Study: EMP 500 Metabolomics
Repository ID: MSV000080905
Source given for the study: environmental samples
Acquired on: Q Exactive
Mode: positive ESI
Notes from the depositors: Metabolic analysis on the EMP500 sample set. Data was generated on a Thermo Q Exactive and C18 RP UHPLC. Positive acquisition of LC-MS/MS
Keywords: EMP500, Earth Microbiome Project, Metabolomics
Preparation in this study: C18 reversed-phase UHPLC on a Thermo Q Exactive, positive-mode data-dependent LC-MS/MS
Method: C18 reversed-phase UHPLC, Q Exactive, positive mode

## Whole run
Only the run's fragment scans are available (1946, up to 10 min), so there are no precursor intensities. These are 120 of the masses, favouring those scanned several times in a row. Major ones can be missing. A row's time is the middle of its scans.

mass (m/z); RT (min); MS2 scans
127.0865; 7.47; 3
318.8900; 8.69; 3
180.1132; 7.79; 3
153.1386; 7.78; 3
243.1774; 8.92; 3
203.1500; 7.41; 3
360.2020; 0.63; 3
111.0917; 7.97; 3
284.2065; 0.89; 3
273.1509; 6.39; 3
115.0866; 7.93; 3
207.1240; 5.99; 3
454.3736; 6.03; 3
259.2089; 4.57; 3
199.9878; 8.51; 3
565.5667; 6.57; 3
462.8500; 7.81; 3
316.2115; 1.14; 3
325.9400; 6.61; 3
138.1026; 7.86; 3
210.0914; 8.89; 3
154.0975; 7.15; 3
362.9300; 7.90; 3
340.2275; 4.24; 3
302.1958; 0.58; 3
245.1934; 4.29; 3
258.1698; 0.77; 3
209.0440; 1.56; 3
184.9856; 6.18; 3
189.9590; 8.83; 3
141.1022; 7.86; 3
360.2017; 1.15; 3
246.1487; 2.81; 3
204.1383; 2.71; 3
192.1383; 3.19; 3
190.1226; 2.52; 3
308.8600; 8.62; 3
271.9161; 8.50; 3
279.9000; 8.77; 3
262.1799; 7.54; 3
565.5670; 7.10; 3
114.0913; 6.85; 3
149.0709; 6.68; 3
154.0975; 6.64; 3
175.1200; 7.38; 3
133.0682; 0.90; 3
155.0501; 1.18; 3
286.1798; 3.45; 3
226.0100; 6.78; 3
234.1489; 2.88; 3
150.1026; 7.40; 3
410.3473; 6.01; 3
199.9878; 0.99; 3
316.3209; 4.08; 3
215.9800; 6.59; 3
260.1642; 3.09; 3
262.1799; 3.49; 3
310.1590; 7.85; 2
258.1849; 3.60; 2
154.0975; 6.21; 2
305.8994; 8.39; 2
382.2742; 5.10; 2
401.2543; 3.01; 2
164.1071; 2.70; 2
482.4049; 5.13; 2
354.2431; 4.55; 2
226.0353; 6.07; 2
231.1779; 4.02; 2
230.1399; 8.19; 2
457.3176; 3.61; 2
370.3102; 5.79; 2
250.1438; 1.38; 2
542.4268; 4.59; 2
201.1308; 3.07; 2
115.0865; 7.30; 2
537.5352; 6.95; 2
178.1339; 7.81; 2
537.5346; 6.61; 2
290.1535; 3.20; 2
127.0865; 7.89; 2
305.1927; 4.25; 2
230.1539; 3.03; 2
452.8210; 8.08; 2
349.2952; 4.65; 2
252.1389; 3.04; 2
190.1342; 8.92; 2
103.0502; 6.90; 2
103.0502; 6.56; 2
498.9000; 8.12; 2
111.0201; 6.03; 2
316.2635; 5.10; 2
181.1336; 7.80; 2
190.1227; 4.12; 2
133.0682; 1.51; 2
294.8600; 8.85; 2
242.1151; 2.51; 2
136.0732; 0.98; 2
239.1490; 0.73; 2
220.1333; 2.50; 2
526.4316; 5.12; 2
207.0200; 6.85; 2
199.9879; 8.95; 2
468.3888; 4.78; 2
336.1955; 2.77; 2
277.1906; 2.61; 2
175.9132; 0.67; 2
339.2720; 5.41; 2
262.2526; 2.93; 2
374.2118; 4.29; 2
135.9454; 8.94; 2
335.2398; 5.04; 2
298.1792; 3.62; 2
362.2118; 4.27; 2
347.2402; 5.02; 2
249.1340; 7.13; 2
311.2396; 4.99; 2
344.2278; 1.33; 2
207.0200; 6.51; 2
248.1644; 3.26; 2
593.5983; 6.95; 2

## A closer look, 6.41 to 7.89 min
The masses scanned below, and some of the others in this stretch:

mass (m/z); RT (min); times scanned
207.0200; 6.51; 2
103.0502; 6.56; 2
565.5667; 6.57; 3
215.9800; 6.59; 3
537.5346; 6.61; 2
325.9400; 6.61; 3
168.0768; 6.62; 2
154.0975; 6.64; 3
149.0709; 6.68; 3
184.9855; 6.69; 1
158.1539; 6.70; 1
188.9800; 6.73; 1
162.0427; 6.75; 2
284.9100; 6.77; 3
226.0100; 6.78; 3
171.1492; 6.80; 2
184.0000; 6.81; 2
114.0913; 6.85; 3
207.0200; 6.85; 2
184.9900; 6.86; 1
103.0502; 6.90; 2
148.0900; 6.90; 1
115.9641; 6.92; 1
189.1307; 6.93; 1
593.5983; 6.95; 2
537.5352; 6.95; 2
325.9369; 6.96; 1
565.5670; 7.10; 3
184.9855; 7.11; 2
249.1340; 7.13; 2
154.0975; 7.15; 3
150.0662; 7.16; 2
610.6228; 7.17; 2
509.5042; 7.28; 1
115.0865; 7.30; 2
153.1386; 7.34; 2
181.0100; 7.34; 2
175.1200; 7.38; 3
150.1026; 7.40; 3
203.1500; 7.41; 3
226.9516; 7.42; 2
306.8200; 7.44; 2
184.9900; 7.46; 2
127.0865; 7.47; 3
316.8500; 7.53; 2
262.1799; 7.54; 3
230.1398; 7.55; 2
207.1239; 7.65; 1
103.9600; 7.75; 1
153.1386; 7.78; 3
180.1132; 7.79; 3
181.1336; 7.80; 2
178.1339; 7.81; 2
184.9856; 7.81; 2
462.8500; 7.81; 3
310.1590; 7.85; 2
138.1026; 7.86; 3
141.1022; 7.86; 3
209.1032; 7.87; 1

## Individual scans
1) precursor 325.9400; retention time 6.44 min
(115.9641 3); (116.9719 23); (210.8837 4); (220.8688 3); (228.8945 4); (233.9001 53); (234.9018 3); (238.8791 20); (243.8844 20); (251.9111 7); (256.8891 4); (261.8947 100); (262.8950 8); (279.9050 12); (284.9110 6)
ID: Likely inorganic or metal-containing ion. Estimated probability 0.80.

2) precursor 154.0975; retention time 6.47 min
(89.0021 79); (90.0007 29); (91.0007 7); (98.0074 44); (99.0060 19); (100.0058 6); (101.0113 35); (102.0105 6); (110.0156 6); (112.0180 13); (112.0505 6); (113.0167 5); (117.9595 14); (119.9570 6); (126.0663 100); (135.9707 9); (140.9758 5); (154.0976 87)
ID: Ion C7H12N3O+, likely [M+H]+ of C7H11N3O; structure open. Some main peaks are unassigned, so the spectrum may be mixed.

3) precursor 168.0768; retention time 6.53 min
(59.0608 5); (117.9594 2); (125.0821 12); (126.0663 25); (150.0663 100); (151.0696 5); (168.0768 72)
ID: Ion C7H10N3O2+, likely [M+H]+ of C7H9N3O2; structure open. Estimated probability 0.96.
Chance of each structure for C7H9N3O2 [M+H]+: N-(6-methoxypyrimidin-4-yl)acetamide, COc1cc(NC(C)=O)ncn1: 6%; CC(=O)c1c(N)nc(C)[nH]c1=O (in silico): 4%; N-(2-methyl-6-oxo-1H-pyrimidin-4-yl)acetamide, CC(=O)Nc1cc(=O)[nH]c(C)n1 (in silico): 3%; none of these: 87%
Peak assignments: 168.0768 precursor; 150.0663 C7H8N3O+; 126.0663 C5H8N3O+; 59.0608 C2H7N2+

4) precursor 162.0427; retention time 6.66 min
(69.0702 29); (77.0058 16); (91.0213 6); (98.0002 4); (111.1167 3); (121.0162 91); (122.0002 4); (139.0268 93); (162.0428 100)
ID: Reads as calcium adduct ion (CaC2H10N4O2+). Estimated probability 0.67.

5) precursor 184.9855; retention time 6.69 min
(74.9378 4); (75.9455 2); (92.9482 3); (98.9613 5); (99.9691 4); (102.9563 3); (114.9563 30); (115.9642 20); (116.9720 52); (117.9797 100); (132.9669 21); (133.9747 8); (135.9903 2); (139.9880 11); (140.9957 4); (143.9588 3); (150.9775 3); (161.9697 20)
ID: Likely inorganic or metal-containing ion. Estimated probability 0.80.

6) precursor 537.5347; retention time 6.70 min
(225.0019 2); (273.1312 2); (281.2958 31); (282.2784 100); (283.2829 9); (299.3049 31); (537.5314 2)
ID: Tentatively N-[2-(hexadecanoylamino)ethyl]hexadecanamide, CCCCCCCCCCCCCCCC(=O)NCCNC(=O)CCCCCCCCCCCCCCC or a related isomer (C34H68N2O2, [M+H]+). Estimated probability 0.68.
Peak assignments: 537.5314 precursor; 299.3049 C18H39N2O+; 282.2784 C18H36NO+; 281.2958 C18H37N2+

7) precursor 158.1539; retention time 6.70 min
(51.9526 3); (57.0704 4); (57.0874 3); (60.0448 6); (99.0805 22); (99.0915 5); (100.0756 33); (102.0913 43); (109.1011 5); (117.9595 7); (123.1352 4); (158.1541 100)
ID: Ion C9H20NO+, likely [M+H]+ of C9H19NO; structure open. Estimated probability 0.94.
Chance of each structure for C9H19NO [M+H]+: N,N-dibutylformamide, CCCCN(C=O)CCCC: 8%; N-heptylacetamide, CCCCCCCNC(C)=O: 5%; 3-methyl-N-propylpentanamide, CCCNC(=O)CC(C)CC: 5%; none of these: 82%
Peak assignments: 158.1541 precursor; 109.1011 C8H13+; 102.0913 C5H12NO+; 100.0756 C5H10NO+; 99.0805 C6H11O+; 60.0448 C2H6NO+; 57.0704 C4H9+

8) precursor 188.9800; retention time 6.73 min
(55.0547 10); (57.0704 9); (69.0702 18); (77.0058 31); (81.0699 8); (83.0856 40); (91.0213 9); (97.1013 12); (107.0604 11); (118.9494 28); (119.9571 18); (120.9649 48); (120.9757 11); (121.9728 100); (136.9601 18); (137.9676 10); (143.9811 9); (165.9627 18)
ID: Likely inorganic or metal-containing ion. A better scan would help confirm this. Estimated probability 0.78.

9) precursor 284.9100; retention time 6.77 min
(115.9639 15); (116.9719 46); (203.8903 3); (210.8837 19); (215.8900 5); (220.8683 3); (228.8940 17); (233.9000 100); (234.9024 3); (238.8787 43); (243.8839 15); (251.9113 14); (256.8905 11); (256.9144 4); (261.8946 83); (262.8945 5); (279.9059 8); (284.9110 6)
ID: Likely inorganic or metal-containing ion. Estimated probability 0.80.

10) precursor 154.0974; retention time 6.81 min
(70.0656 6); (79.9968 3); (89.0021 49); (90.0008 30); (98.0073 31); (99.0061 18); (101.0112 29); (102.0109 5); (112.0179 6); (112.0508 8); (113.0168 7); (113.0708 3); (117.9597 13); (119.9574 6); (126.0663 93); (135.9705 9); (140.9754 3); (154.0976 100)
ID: Ion C7H12N3O+, likely [M+H]+ of C7H11N3O; structure open.

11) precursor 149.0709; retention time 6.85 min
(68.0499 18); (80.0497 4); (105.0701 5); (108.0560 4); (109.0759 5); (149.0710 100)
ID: Composition C8H9N2O+; not identified further. Estimated probability 0.98.
Peak assignments: 149.0710 precursor; 80.0497 C5H6N+; 68.0499 C4H6N+

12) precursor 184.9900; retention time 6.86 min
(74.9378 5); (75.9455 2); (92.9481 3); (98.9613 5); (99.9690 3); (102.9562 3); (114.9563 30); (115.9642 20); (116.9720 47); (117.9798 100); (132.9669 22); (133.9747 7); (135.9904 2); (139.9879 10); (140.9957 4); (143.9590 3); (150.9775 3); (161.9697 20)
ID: Likely inorganic or metal-containing ion. Estimated probability 0.80.

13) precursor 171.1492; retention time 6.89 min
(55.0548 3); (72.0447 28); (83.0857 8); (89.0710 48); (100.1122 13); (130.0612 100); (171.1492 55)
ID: Ion C9H19N2O+, likely [M+H]+ of C9H18N2O; structure open.

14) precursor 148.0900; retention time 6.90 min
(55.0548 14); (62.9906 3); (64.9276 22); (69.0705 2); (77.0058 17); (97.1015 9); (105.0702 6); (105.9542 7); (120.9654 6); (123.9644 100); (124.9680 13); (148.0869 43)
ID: Likely inorganic or metal-containing ion. Estimated probability 0.80.

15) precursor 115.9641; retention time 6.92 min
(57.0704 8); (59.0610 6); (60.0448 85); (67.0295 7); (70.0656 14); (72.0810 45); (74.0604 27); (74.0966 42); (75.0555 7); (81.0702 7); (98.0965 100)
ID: No confident formula. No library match.

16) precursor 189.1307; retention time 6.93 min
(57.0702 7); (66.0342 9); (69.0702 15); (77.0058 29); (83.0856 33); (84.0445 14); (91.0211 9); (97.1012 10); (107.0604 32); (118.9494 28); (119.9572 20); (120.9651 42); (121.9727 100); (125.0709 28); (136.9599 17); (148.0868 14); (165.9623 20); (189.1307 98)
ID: Ion C10H21OS+, likely [M+H]+ of C10H20OS; structure open. Some main peaks are unassigned, so the spectrum may be mixed.

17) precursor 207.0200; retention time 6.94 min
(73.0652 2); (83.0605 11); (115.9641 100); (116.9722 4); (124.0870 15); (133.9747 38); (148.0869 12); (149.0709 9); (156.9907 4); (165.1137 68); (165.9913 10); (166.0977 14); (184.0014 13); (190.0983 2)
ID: No confident formula. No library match.

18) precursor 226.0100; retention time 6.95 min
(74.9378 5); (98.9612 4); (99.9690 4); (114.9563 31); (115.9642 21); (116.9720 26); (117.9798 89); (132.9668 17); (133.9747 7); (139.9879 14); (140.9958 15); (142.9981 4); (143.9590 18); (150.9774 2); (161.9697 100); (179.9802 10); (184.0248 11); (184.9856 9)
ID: Likely inorganic or metal-containing ion. Estimated probability 0.80.

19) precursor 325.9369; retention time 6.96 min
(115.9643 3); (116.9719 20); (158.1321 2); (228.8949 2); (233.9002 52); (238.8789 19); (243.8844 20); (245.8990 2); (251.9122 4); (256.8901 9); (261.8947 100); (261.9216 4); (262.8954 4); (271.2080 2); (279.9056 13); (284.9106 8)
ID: Likely inorganic or metal-containing ion. Estimated probability 0.80.

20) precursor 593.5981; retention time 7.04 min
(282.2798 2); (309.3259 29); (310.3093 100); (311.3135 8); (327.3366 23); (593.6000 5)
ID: Composition C38H77N2O2+; not identified further. Estimated probability 1.00.
Peak assignments: 593.6000 precursor; 327.3366 C20H43N2O+; 310.3093 C20H40NO+; 309.3259 C20H41N2+

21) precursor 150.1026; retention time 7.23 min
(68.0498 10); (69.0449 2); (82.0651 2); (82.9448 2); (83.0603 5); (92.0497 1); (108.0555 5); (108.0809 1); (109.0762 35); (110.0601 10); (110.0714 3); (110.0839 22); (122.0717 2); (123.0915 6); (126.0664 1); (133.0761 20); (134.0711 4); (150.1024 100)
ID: Composition C8H12N3+; not identified further. Estimated probability 1.00.
Peak assignments: 150.1024 precursor; 134.0711 C7H8N3+; 133.0761 C8H9N2+; 123.0915 C7H11N2+; 122.0717 C6H8N3+; 110.0714 C5H8N3+; 109.0762 C6H9N2+; 108.0555 C5H6N3+; 83.0603 C4H7N2+; 82.0651 C5H8N+; 69.0449 C3H5N2+; 68.0498 C4H6N+

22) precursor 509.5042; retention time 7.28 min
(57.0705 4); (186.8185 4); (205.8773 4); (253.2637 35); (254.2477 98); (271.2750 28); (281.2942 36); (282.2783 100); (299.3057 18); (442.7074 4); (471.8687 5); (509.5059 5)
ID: Ion C32H65N2O2+, likely [M+H]+ of C32H64N2O2; structure open. Estimated probability 0.91. Class: Fatty Acyls.
Chance of each structure for C32H64N2O2 [M+H]+: N-[2-(tetradecanoylamino)ethyl]hexadecanamide, CCCCCCCCCCCCCCCC(=O)NCCNC(=O)CCCCCCCCCCCCC: 50%; none of these: 50%
Peak assignments: 509.5059 precursor; 299.3057 C18H39N2O+; 282.2783 C18H36NO+; 281.2942 C18H37N2+; 271.2750 C16H35N2O+; 254.2477 C16H32NO+; 253.2637 C16H33N2+; 57.0705 C4H9+

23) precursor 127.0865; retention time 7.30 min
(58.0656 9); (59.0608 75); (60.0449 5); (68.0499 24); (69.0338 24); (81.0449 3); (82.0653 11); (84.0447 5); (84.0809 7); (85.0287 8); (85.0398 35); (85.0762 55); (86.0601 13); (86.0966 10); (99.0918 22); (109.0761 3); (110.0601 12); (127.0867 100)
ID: Composition C6H11N2O+; not identified further. Estimated probability 1.00.
Peak assignments: 127.0867 precursor; 110.0601 C6H8NO+; 99.0918 C5H11N2+; 86.0601 C4H8NO+; 85.0762 C4H9N2+; 85.0398 C3H5N2O+; 84.0809 C5H10N+; 84.0447 C4H6NO+; 82.0653 C5H8N+; 81.0449 C4H5N2+; 69.0338 C4H5O+; 68.0499 C4H6N+; 60.0449 C2H6NO+; 59.0608 C2H7N2+; 58.0656 C3H8N+

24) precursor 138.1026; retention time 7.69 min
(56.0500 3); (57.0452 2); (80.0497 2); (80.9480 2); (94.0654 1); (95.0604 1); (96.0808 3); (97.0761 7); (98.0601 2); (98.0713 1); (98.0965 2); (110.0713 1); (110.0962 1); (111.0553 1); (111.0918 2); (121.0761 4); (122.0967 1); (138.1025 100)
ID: Composition C7H12N3+; not identified further. Estimated probability 1.00.
Peak assignments: 138.1025 precursor; 121.0761 C7H9N2+; 111.0918 C6H11N2+; 110.0713 C5H8N3+; 98.0965 C6H12N+; 98.0713 C4H8N3+; 97.0761 C5H9N2+; 96.0808 C6H10N+; 95.0604 C5H7N2+; 94.0654 C6H8N+; 80.0497 C5H6N+; 57.0452 C2H5N2+; 56.0500 C3H6N+

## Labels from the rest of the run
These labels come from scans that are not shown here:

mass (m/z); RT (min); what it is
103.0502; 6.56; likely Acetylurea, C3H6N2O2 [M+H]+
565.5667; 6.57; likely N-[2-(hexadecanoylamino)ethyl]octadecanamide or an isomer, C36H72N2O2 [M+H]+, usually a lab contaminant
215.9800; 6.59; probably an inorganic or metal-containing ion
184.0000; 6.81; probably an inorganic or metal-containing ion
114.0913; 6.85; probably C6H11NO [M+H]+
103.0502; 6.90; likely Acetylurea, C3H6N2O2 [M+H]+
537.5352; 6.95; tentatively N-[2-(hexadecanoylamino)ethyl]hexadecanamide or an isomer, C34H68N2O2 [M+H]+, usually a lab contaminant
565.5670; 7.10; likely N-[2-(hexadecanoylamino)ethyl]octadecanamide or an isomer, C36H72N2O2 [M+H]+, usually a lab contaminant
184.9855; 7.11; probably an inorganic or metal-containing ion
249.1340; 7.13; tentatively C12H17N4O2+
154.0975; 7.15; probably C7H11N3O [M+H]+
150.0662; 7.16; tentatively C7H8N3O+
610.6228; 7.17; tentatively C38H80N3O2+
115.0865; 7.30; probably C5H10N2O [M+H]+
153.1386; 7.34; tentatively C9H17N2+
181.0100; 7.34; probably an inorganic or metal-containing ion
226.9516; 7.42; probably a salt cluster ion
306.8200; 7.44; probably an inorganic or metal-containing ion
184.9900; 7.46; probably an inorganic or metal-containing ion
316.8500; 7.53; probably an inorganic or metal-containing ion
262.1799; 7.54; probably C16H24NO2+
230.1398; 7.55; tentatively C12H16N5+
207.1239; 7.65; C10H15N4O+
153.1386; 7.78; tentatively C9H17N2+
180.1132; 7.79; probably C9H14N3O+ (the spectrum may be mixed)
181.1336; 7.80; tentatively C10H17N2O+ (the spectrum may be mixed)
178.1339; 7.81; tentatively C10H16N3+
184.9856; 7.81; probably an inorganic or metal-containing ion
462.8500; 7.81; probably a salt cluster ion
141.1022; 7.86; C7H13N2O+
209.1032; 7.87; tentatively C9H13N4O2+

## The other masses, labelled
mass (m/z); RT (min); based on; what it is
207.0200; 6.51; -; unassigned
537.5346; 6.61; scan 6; tentatively N-[2-(hexadecanoylamino)ethyl]hexadecanamide or an isomer, C34H68N2O2 [M+H]+, usually a lab contaminant
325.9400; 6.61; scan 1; probably an inorganic or metal-containing ion
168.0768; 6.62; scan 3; probably C7H9N3O2 [M+H]+
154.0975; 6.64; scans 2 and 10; probably C7H11N3O [M+H]+ (the spectrum may be mixed)
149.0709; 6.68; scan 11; C8H9N2O+
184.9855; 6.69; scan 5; probably an inorganic or metal-containing ion
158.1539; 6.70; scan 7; probably C9H19NO [M+H]+
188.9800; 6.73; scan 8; probably an inorganic or metal-containing ion
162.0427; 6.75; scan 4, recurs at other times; probably a calcium adduct ion (perhaps background, or a peak's tail)
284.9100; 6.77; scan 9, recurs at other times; probably an inorganic or metal-containing ion (perhaps background, or a peak's tail)
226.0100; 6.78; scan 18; probably an inorganic or metal-containing ion
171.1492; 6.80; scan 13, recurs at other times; probably C9H18N2O [M+H]+ (perhaps background, or a peak's tail)
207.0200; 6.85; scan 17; unassigned
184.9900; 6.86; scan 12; probably an inorganic or metal-containing ion
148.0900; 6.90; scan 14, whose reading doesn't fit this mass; unassigned
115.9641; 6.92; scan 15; unassigned
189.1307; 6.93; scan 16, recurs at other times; probably C10H20OS [M+H]+ (the spectrum may be mixed) (perhaps background, or a peak's tail)
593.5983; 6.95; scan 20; C38H77N2O2+
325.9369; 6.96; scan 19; probably an inorganic or metal-containing ion
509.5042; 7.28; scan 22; probably C32H64N2O2 [M+H]+
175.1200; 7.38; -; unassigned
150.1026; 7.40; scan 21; C8H12N3+
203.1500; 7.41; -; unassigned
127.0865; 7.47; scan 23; C6H11N2O+
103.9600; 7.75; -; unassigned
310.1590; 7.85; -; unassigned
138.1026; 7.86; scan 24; C7H12N3+